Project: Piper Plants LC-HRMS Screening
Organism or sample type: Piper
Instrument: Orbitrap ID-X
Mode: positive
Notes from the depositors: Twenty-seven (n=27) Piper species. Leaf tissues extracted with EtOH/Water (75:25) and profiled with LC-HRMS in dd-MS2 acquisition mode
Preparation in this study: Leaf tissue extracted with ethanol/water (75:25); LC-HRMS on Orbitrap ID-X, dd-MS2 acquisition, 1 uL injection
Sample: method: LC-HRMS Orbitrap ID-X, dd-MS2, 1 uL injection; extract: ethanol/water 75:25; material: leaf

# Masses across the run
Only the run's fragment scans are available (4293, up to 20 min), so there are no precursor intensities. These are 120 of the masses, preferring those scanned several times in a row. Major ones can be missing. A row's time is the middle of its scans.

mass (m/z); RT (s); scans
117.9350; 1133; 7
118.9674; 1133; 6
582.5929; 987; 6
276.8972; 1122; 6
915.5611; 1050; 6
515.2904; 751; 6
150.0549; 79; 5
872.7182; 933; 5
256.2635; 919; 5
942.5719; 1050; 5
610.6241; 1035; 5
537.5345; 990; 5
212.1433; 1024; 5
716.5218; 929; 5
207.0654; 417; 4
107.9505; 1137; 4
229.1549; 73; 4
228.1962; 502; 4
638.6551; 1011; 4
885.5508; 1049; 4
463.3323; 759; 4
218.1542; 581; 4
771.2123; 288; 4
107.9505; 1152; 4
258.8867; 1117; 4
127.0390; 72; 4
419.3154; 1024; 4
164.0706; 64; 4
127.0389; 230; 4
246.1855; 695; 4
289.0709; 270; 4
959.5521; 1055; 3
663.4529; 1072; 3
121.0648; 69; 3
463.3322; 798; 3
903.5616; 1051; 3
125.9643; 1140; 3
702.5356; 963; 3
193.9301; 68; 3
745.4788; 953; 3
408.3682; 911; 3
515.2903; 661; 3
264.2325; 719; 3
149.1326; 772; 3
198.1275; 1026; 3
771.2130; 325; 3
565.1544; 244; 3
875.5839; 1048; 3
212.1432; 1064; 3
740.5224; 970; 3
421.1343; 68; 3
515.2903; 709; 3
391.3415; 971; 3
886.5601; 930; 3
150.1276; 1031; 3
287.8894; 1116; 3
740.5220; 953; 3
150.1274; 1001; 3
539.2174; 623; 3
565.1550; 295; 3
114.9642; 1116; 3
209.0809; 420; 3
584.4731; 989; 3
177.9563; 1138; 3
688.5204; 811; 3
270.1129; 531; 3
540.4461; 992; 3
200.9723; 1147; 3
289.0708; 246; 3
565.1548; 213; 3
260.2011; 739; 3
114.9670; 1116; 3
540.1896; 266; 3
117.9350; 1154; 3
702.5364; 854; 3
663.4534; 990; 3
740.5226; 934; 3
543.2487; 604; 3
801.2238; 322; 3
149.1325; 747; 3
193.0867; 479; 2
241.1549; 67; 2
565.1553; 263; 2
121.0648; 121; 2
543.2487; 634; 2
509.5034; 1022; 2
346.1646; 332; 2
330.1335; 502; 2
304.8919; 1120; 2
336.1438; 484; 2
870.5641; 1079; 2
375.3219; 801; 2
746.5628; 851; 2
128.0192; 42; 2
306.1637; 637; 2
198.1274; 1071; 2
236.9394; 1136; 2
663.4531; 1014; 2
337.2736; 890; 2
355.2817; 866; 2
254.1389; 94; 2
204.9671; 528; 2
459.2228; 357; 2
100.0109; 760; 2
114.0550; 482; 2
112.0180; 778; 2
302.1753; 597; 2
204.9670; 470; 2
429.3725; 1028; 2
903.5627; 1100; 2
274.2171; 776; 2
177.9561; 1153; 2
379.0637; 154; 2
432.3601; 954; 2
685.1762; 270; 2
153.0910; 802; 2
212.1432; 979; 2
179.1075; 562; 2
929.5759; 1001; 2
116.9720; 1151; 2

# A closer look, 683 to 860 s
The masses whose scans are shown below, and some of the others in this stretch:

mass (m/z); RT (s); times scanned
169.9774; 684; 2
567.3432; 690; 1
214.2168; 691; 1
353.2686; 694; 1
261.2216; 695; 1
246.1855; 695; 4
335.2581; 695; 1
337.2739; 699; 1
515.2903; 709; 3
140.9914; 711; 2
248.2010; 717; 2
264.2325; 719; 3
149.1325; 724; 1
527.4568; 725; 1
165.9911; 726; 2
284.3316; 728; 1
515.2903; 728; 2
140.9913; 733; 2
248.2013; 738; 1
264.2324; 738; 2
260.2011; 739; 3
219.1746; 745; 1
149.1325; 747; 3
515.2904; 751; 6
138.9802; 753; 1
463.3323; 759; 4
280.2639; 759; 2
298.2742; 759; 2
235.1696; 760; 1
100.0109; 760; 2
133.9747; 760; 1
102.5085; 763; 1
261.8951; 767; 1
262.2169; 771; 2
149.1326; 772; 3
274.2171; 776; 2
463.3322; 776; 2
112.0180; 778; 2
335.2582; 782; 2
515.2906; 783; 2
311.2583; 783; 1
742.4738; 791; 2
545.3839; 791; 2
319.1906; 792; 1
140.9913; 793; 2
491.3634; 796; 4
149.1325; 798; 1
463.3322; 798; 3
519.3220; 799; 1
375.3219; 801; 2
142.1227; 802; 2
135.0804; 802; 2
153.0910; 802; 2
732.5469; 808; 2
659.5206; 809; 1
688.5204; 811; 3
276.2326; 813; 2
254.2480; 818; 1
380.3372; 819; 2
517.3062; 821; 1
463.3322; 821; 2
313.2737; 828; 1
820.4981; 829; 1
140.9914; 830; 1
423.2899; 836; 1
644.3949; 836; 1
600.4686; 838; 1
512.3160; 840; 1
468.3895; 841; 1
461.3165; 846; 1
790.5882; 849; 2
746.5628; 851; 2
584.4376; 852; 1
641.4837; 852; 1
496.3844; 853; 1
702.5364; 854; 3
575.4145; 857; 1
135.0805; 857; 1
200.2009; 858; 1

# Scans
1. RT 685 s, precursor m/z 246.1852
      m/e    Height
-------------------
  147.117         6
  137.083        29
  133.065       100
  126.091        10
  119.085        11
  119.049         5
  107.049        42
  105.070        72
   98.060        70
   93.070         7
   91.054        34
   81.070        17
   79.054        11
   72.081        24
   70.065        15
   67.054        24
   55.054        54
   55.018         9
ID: Ion formula C16H24NO+; adduct and structure open. Estimated probability 0.99.
Fragment ions:
55.018 C3H3O+ loss of C13H21N
55.054 C4H7+ loss of C12H17NO
67.054 C5H7+ loss of C11H17NO
70.065 C4H8N+ loss of C12H16O
72.081 C4H10N+ loss of C12H14O
79.054 C6H7+ loss of C10H17NO
81.070 C6H9+ loss of C10H15NO
91.054 C7H7+ loss of C9H17NO
93.070 C7H9+ loss of C9H15NO
98.060 C5H8NO+ loss of C11H16
105.070 C8H9+ loss of C8H15NO
107.049 C7H7O+ loss of C9H17N
119.049 C8H7O+ loss of C8H17N
119.085 C9H11+ loss of C7H13NO
126.091 C7H12NO+ loss of C9H12
133.065 C9H9O+ loss of C7H15N
137.083 C8H11NO+•
147.117 C11H15+ loss of C5H9NO

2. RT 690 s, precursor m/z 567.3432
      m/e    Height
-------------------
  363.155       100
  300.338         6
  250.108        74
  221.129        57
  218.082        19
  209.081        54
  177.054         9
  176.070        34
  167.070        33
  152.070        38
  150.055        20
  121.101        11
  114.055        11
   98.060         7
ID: Ion formula probably C33H47N2O6+. This ion alone may not settle the call. Estimated probability 0.50.
Fragment ions:
98.060 C5H8NO+
114.055 C5H8NO2+
121.101 C9H13+
150.055 C8H8NO2+
152.070 C8H10NO2+
167.070 C9H11O3+
176.070 C10H10NO2+
177.054 C10H9O3+
209.081 C11H13O4+
218.082 C12H12NO3+
221.129 C12H17N2O2+
250.108 C13H16NO4+
363.155 C18H23N2O6+

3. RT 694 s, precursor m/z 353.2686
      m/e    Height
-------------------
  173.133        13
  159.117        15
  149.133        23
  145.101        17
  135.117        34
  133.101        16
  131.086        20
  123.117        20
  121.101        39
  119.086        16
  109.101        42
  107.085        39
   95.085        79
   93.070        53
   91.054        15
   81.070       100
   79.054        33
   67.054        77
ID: [M+H]+ of MG 18:3, C21H36O4. Estimated probability 0.93.
Fragment ions:
67.054 C5H7+
79.054 C6H7+
81.070 C6H9+
91.054 C7H7+
93.070 C7H9+
95.085 C7H11+
107.085 C8H11+
109.101 C8H13+
119.086 C9H11+
121.101 C9H13+
123.117 C9H15+
131.086 C10H11+
133.101 C10H13+
135.117 C10H15+
145.101 C11H13+
149.133 C11H17+
159.117 C12H15+
173.133 C13H17+

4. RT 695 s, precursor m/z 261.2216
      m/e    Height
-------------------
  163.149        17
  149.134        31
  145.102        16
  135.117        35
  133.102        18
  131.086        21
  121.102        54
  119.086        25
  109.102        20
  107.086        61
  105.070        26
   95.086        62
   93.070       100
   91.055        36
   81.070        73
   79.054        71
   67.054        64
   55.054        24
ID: Ion formula C18H29O+; adduct and structure open. Estimated probability 1.00.
Fragment ions:
55.054 C4H7+
67.054 C5H7+ loss of C13H22O
79.054 C6H7+ loss of C12H22O
81.070 C6H9+ loss of C12H20O
91.055 C7H7+ loss of C11H22O
93.070 C7H9+ loss of C11H20O
95.086 C7H11+ loss of C11H18O
105.070 C8H9+ loss of C10H20O
107.086 C8H11+ loss of C10H18O
109.102 C8H13+ loss of C10H16O
119.086 C9H11+ loss of C9H18O
121.102 C9H13+ loss of C9H16O
133.102 C10H13+ loss of C8H16O
135.117 C10H15+ loss of C8H14O

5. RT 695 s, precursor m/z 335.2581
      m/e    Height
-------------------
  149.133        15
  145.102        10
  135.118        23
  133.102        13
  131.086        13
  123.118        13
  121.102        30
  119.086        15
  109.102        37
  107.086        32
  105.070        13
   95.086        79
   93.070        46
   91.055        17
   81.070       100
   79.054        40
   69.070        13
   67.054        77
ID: Comes out with scan 3, and together they fit one molecule, C21H36O4, as [M+H]+ there and [M+H-H2O]+ here. Tentatively the lipid MG 18:3 (C21H36O4, [M+H-H2O]+). Estimated probability 0.68.
Fragment ions:
67.054 C5H7+
69.070 C5H9+
79.054 C6H7+
81.070 C6H9+
91.055 C7H7+
93.070 C7H9+
95.086 C7H11+
105.070 C8H9+
107.086 C8H11+
109.102 C8H13+
119.086 C9H11+
121.102 C9H13+
135.118 C10H15+

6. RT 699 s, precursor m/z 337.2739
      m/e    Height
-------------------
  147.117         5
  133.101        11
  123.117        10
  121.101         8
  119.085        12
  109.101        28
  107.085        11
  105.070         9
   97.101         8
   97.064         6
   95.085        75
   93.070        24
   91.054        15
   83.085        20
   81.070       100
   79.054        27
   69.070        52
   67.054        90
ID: Ion formula C21H37O3+; adduct and structure open. Estimated probability 1.00.
Fragment ions:
67.054 C5H7+
69.070 C5H9+
79.054 C6H7+
81.070 C6H9+
83.085 C6H11+
91.054 C7H7+
93.070 C7H9+
95.085 C7H11+
97.064 C6H9O+
97.101 C7H13+
105.070 C8H9+
107.085 C8H11+
109.101 C8H13+
119.085 C9H11+
121.101 C9H13+
123.117 C9H15+
133.101 C10H13+
147.117 C11H15+ loss of C10H22O3

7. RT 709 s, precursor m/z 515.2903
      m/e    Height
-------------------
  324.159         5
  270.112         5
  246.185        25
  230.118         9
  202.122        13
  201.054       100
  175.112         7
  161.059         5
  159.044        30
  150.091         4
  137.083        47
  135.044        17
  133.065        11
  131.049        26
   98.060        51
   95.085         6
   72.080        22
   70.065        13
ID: Ranked ion formulas (unconfirmed): C32H39N2O4+, score 0.58. If right, neutral C32H38N2O4, [M+H]+. Under C32H39N2O4+: fragments: 324.159 C20H22NO3+, 270.112 C16H16NO3+, 246.185 C16H24NO+, 230.118 C14H16NO2+, 202.122 C13H16NO+, 201.054 C12H9O3+, 175.112 C12H15O+, 161.059 C10H9O2+, 159.044 C10H7O2+, 150.091 C9H12NO+, 135.044 C8H7O2+, 133.065 C9H9O+, 131.049 C9H7O+, 98.060 C5H8NO+, 95.085 C7H11+, 72.080 C4H10N+, 70.065 C4H8N+.

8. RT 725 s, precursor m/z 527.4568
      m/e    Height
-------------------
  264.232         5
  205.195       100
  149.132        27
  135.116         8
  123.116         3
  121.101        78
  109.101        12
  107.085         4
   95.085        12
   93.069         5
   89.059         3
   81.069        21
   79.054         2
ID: Ion formula probably C34H59N2O2+. Estimated probability 0.76.
Fragment ions:
81.069 C6H9+
93.069 C7H9+
95.085 C7H11+
107.085 C8H11+
109.101 C8H13+
121.101 C9H13+
135.116 C10H15+
149.132 C11H17+
205.195 C15H25+
264.232 C17H30NO+
Structure candidates for C17H29NO [2M+H]+, most likely first:
CC(=O)NC1(C)CCC(C(C)=CC=CC(C)C)CC1 (0.06)
CC(=O)NC12CCCC(C)(CCC3C1CC3(C)C)C2 (0.04)
not listed (0.90)

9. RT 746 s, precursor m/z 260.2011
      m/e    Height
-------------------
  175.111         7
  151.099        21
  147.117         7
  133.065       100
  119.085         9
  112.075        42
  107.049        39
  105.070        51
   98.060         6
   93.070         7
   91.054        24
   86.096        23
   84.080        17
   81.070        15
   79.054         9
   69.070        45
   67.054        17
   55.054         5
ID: Ion formula C17H26NO+; adduct and structure open. Estimated probability 0.99.
Fragment ions:
55.054 C4H7+
67.054 C5H7+ loss of C12H19NO
69.070 C5H9+ loss of C12H17NO
79.054 C6H7+ loss of C11H19NO
81.070 C6H9+ loss of C11H17NO
84.080 C5H10N+ loss of C12H16O
86.096 C5H12N+ loss of C12H14O
91.054 C7H7+ loss of C10H19NO
93.070 C7H9+ loss of C10H17NO
98.060 C5H8NO+ loss of C12H18
105.070 C8H9+ loss of C9H17NO
107.049 C7H7O+ loss of C10H19N
112.075 C6H10NO+ loss of C11H16
119.085 C9H11+ loss of C8H15NO
133.065 C9H9O+ loss of C8H17N
147.117 C11H15+ loss of C6H11NO
151.099 C9H13NO+•
175.111 C12H15O+ loss of C5H11N

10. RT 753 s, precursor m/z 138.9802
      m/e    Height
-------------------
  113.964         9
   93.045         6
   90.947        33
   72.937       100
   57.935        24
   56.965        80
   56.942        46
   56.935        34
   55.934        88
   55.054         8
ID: Reads as inorganic or metal-containing ion. Estimated probability 0.80.

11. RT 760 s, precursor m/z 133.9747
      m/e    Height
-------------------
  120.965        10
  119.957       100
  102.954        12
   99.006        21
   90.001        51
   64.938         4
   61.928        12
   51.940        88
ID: Reads as inorganic or metal-containing ion. Estimated probability 0.80.

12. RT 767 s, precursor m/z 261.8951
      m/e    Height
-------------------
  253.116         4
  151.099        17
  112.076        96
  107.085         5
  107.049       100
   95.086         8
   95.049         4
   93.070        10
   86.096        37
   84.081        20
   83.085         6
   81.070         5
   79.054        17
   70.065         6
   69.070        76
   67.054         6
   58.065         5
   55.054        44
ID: By mass alone: 58.065 C3H8N+, 55.054 C4H7+.

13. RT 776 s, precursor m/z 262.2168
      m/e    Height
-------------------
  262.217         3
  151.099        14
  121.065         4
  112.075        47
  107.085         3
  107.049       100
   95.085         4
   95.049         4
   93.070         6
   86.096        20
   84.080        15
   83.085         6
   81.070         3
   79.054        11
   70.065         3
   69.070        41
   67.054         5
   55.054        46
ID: Ion formula C17H28NO+; adduct and structure open. Estimated probability 0.98. Class: Piperidines.
Fragment ions:
55.054 C4H7+
67.054 C5H7+ loss of C12H21NO
69.070 C5H9+ loss of C12H19NO
79.054 C6H7+ loss of C11H21NO
83.085 C6H11+ loss of C11H17NO
84.080 C5H10N+ loss of C12H18O
86.096 C5H12N+ loss of C12H16O
93.070 C7H9+ loss of C10H19NO
95.049 C6H7O+ loss of C11H21N
95.085 C7H11+ loss of C10H17NO
107.049 C7H7O+ loss of C10H21N
112.075 C6H10NO+ loss of C11H18
151.099 C9H13NO+•
262.217 C17H28NO+ (precursor)

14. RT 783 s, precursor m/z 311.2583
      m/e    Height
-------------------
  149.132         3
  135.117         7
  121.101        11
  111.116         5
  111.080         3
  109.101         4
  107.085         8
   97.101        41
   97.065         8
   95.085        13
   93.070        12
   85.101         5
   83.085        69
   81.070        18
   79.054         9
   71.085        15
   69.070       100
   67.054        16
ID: Ion formula C19H35O3+; adduct and structure open. Estimated probability 1.00. Class: Glycerolipids.
Fragment ions:
67.054 C5H7+
69.070 C5H9+
71.085 C5H11+
79.054 C6H7+
81.070 C6H9+
83.085 C6H11+
85.101 C6H13+
93.070 C7H9+
95.085 C7H11+
97.065 C6H9O+
97.101 C7H13+
107.085 C8H11+
109.101 C8H13+
111.116 C8H15+
121.101 C9H13+ loss of C10H22O3
135.117 C10H15+ loss of C9H20O3

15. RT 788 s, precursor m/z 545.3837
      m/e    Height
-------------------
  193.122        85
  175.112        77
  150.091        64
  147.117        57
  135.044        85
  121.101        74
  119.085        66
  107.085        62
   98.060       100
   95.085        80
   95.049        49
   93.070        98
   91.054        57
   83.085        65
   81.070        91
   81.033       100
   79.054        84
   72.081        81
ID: Ion formula probably C33H53O6+.
Fragment ions:
79.054 C6H7+
81.033 C5H5O+
81.070 C6H9+
83.085 C6H11+
91.054 C7H7+
93.070 C7H9+
95.049 C6H7O+
95.085 C7H11+
107.085 C8H11+
119.085 C9H11+
121.101 C9H13+
135.044 C8H7O2+
147.117 C11H15+
175.112 C12H15O+
193.122 C12H17O2+

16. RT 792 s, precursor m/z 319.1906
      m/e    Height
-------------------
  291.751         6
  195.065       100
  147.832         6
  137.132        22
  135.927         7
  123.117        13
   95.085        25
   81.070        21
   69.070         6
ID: Ion formula C19H27O4+; adduct and structure open. Estimated probability 0.99.
Fragment ions:
69.070 C5H9+
81.070 C6H9+
95.085 C7H11+
123.117 C9H15+ loss of C10H12O4
137.132 C10H17+ loss of C9H10O4
195.065 C10H11O4+ loss of C9H16

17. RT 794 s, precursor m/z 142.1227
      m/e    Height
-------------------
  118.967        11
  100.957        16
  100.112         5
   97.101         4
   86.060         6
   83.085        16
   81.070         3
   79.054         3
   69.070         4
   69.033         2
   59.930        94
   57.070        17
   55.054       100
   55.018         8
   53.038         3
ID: Ion formula C8H16NO+; adduct and structure open. Estimated probability 0.99.
Fragment ions:
55.018 C3H3O+ loss of C5H13N
55.054 C4H7+ loss of C4H9NO
57.070 C4H9+ loss of C4H7NO
69.070 C5H9+ loss of C3H7NO
83.085 C6H11+ loss of C2H5NO
86.060 C4H8NO+ loss of C4H8
97.101 C7H13+ loss of CH3NO
100.112 C6H14N+ loss of C2H2O

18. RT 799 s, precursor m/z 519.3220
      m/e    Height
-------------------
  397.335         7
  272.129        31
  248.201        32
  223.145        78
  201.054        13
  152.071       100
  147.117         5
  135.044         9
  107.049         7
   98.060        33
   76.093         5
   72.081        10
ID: By mass alone: 152.071 C8H10NO2+, 107.049 C7H7O+, 98.060 C5H8NO+, 72.081 C4H10N+.

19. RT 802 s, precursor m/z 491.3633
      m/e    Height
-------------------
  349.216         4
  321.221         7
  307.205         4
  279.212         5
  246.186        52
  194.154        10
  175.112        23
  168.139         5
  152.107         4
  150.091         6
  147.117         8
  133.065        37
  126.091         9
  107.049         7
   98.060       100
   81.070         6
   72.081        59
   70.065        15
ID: Ion formula probably C32H47N2O2+. Estimated probability 0.74.
Fragment ions:
70.065 C4H8N+
72.081 C4H10N+
81.070 C6H9+
98.060 C5H8NO+
107.049 C7H7O+
126.091 C7H12NO+
133.065 C9H9O+
147.117 C11H15+
150.091 C9H12NO+
152.107 C9H14NO+
168.139 C10H18NO+
175.112 C12H15O+
194.154 C12H20NO+
246.186 C16H24NO+
321.221 C23H29O+ loss of C9H18N2O
349.216 C24H29O2+ loss of C8H18N2

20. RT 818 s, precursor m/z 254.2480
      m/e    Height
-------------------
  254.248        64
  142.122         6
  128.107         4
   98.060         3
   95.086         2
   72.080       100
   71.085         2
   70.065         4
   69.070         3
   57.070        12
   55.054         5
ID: Ion formula C16H32NO+; adduct and structure open. Estimated probability 1.00. Class: Pyrrolidines.
Fragment ions:
55.054 C4H7+ loss of C12H25NO
57.070 C4H9+ loss of C12H23NO
72.080 C4H10N+ loss of C12H22O
142.122 C8H16NO+ loss of C8H16
254.248 C16H32NO+ (precursor)

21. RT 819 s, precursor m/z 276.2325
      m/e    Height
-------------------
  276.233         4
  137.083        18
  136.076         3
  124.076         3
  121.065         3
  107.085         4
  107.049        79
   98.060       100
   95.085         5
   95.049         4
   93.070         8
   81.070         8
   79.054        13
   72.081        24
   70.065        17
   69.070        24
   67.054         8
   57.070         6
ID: Ion formula C18H30NO+; adduct and structure open. Estimated probability 0.96.
Fragment ions:
57.070 C4H9+
67.054 C5H7+
69.070 C5H9+
70.065 C4H8N+
72.081 C4H10N+
79.054 C6H7+ loss of C12H23NO
81.070 C6H9+ loss of C12H21NO
93.070 C7H9+ loss of C11H21NO
95.049 C6H7O+ loss of C12H23N
95.085 C7H11+ loss of C11H19NO
98.060 C5H8NO+ loss of C13H22
107.049 C7H7O+ loss of C11H23N
107.085 C8H11+ loss of C10H19NO
137.083 C8H11NO+•
276.233 C18H30NO+ (precursor)

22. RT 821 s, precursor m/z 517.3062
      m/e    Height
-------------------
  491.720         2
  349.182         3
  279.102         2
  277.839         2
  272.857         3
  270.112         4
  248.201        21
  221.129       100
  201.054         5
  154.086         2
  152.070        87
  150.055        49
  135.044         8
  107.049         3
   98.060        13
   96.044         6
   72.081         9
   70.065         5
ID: Ranked ion formulas (unconfirmed): C32H41N2O4+, score 0.64. If right, neutral C32H40N2O4, [M+H]+. Under C32H41N2O4+: assigned product ions: 248.201 C16H26NO+, 221.129 C12H17N2O2+, 201.054 C12H9O3+, 152.070 C8H10NO2+, 150.055 C8H8NO2+, 135.044 C8H7O2+, 98.060 C5H8NO+, 96.044 C5H6NO+, 72.081 C4H10N+, 70.065 C4H8N+.

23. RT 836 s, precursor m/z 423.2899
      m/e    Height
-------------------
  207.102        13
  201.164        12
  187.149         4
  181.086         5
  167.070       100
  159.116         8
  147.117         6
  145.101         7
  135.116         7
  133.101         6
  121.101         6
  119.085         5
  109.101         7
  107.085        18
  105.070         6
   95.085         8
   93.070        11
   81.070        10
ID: Ion formula C28H39O3+; adduct and structure open. Estimated probability 1.00.
Fragment ions:
81.070 C6H9+
93.070 C7H9+
95.085 C7H11+
105.070 C8H9+
107.085 C8H11+
109.101 C8H13+
119.085 C9H11+
121.101 C9H13+
133.101 C10H13+
135.116 C10H15+
145.101 C11H13+
147.117 C11H15+
159.116 C12H15+
167.070 C9H11O3+
181.086 C10H13O3+
201.164 C15H21+
207.102 C12H15O3+

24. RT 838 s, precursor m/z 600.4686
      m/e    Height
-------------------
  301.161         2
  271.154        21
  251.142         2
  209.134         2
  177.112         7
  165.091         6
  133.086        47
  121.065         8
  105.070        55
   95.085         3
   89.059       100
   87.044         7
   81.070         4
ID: [M+NH4]+ of C30H62O10; probably Polidocanol, CCCCCCCCCCCCOCCOCCOCCOCCOCCOCCOCCOCCOCCO or a near isomer. Estimated probability 0.73.
Fragment ions:
87.044 C4H7O2+
89.059 C4H9O2+
105.070 C8H9+
121.065 C8H9O+
133.086 C6H13O3+
165.091 C10H13O2+
177.112 C8H17O4+
271.154 C14H23O5+

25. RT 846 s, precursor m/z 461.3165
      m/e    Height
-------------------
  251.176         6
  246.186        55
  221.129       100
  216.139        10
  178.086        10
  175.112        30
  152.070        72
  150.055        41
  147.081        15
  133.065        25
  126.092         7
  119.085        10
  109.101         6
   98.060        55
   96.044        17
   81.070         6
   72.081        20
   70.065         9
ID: Ranked ion formulas (unconfirmed): C30H41N2O2+, score 0.86. If right, neutral C30H40N2O2, [M+H]+. Under C30H41N2O2+: fragments: 251.176 C14H23N2O2+, 246.186 C16H24NO+, 221.129 C12H17N2O2+, 216.139 C14H18NO+, 178.086 C10H12NO2+, 175.112 C12H15O+, 152.070 C8H10NO2+, 150.055 C8H8NO2+, 147.081 C10H11O+, 133.065 C9H9O+, 126.092 C7H12NO+, 119.085 C9H11+, 109.101 C8H13+, 98.060 C5H8NO+, 96.044 C5H6NO+, 81.070 C6H9+, 72.081 C4H10N+, 70.065 C4H8N+.

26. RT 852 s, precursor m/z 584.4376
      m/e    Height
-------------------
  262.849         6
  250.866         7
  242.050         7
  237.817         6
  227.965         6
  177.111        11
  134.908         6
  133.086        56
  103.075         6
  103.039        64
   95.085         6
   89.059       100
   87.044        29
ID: C29H62NO10+; most likely C29H58O10 as [M+NH4]+. No structure assigned. Estimated probability 0.97. Class: Carboxylic acids and derivatives.
Fragment ions:
87.044 C4H7O2+
89.059 C4H9O2+
95.085 C7H11+
103.039 C4H7O3+
103.075 C5H11O2+
133.086 C6H13O3+
177.111 C8H17O4+
242.050 C6H12NO9+
Structure candidates for C29H58O10 [M+NH4]+, most likely first:
CCCCCCCCCCCCCOCCOCCOCCOCCOCCOCCOCCOCC(=O)O (0.24)
not listed (0.76)

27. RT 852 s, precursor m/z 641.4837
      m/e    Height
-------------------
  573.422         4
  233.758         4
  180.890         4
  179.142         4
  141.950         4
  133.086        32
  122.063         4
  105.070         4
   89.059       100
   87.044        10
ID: C33H69O11+; most likely C33H68O11 as [M+H]+. No structure assigned. Estimated probability 0.93.
Fragment ions:
87.044 C4H7O2+
89.059 C4H9O2+
105.070 C8H9+
133.086 C6H13O3+
179.142 C12H19O+

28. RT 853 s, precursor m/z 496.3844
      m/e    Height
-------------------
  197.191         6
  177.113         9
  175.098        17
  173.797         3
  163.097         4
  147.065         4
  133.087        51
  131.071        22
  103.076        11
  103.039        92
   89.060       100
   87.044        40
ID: C25H54NO8+; most likely C25H50O8 as [M+NH4]+. No structure assigned. Estimated probability 0.97. Class: Carboxylic acids and derivatives.
Fragment ions:
87.044 C4H7O2+
89.060 C4H9O2+
103.039 C4H7O3+
103.076 C5H11O2+
147.065 C6H11O4+
163.097 C7H15O4+
Structure candidates for C25H50O8 [M+NH4]+, most likely first:
CCCCCCCCCCCCCOCCOCCOCCOCCOCCOCC(=O)O (0.07)
CCCCCCCCCCCCCOC(=O)COCCOCCOCCOCCOCCO (in silico) (0.03)
not listed (0.90)

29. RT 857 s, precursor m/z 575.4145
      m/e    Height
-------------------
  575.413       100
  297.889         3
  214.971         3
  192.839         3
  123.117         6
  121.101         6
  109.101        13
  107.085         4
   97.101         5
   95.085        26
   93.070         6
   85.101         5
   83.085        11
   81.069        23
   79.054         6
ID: Ranked ion formulas (unconfirmed): C31H59O9+, score 0.75. If right, neutral C31H58O9, [M+H]+. Under C31H59O9+: assigned product ions: 123.117 C9H15+, 121.101 C9H13+, 109.101 C8H13+, 107.085 C8H11+, 97.101 C7H13+, 95.085 C7H11+, 93.070 C7H9+, 85.101 C6H13+, 83.085 C6H11+, 81.069 C6H9+, 79.054 C6H7+.

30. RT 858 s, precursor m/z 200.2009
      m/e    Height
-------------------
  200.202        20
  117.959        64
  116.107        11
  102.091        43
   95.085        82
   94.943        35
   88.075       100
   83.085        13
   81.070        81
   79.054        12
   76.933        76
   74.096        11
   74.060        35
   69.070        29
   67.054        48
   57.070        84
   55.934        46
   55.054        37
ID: C12H26NO+; most likely C12H25NO as [M+H]+. No structure assigned. Estimated probability 0.96.
Fragment ions:
55.054 C4H7+ loss of C8H19NO
57.070 C4H9+ loss of C8H17NO
67.054 C5H7+
69.070 C5H9+ loss of C7H17NO
74.060 C3H8NO+ loss of C9H18
74.096 C4H12N+ loss of C8H14O
79.054 C6H7+
81.070 C6H9+
83.085 C6H11+ loss of C6H15NO
88.075 C4H10NO+ loss of C8H16
95.085 C7H11+
102.091 C5H12NO+ loss of C7H14
116.107 C6H14NO+ loss of C6H12
200.202 C12H26NO+ (precursor)
Structure candidates for C12H25NO [M+H]+, most likely first:
Dodecanamide, CCCCCCCCCCCC(N)=O (0.21)
not listed (0.79)

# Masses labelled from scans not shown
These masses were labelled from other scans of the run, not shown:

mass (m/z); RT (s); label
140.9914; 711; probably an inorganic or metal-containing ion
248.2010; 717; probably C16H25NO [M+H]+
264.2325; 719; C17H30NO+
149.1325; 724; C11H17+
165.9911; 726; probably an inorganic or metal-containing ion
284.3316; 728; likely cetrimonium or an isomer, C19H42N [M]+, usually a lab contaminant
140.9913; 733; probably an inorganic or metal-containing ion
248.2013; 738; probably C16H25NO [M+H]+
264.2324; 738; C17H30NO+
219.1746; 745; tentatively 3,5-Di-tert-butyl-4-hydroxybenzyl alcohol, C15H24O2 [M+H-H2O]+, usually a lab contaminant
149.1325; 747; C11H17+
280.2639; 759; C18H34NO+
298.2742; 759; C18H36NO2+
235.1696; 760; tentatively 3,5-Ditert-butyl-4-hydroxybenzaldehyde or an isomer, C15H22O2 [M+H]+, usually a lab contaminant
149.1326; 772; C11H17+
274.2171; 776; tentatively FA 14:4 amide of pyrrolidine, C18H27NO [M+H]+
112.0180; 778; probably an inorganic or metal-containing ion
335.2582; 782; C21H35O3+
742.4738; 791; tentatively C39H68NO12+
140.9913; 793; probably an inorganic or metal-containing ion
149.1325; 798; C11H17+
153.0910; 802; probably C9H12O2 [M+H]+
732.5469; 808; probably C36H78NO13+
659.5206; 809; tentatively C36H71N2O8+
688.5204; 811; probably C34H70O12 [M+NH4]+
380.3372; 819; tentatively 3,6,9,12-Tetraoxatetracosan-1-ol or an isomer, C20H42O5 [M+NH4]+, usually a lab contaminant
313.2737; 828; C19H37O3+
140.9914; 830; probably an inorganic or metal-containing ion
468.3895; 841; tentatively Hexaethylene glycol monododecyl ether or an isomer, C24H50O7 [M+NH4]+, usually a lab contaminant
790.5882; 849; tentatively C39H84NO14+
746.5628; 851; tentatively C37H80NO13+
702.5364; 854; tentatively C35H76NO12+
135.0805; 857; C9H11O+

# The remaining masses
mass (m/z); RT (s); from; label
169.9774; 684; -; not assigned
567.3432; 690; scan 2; tentatively C33H47N2O6+
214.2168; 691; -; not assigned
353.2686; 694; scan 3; MG 18:3, C21H36O4 [M+H]+
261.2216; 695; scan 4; C18H29O+
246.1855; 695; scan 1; C16H24NO+
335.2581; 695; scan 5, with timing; probably [M+H-H2O]+ of the molecule that gives 353.2686 (MG 18:3)
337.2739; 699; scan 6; C21H37O3+
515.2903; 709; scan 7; not assigned
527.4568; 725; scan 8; tentatively C34H59N2O2+
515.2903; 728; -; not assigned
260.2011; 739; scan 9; C17H26NO+
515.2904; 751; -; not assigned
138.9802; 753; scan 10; probably an inorganic or metal-containing ion
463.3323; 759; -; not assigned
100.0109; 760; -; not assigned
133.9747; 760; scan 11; probably an inorganic or metal-containing ion
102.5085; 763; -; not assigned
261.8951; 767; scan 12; not assigned
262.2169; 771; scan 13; C17H28NO+
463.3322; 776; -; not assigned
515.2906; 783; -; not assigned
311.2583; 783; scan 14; C19H35O3+
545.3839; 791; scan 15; tentatively C33H53O6+
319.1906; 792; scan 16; C19H27O4+
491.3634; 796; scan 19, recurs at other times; tentatively C32H47N2O2+ (perhaps background, or a peak's tail)
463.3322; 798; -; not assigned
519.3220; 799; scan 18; not assigned
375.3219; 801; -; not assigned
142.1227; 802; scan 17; C8H16NO+
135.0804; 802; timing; probably [M+H-H2O]+ of the molecule that gives 153.0910 (C9H12O2)
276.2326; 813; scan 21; C18H30NO+
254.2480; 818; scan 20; C16H32NO+
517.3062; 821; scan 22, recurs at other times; not assigned (perhaps background, or a peak's tail)
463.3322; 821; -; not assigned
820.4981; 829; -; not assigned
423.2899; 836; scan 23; C28H39O3+
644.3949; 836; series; likely an ethoxylated polymer, in a series 44.026 Da apart in neutral mass
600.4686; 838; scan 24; likely Polidocanol or an isomer, C30H62O10 [M+NH4]+, usually a lab contaminant
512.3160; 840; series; likely an ethoxylated polymer, in a series 44.026 Da apart in neutral mass
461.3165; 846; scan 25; not assigned
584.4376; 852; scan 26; probably C29H58O10 [M+NH4]+
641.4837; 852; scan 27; probably C33H68O11 [M+H]+
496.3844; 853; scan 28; probably C25H50O8 [M+NH4]+
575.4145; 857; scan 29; not assigned
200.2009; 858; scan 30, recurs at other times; probably C12H25NO [M+H]+ (perhaps background, or a peak's tail)

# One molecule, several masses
- At 694 s, 2 masses probably come from one molecule, MG 18:3 (C21H36O4): 353.2686 [M+H]+ and 335.2581 [M+H-H2O]+.
- At 802 s, 2 masses probably come from one molecule, C9H12O2: 153.0910 [M+H]+ and 135.0804 [M+H-H2O]+.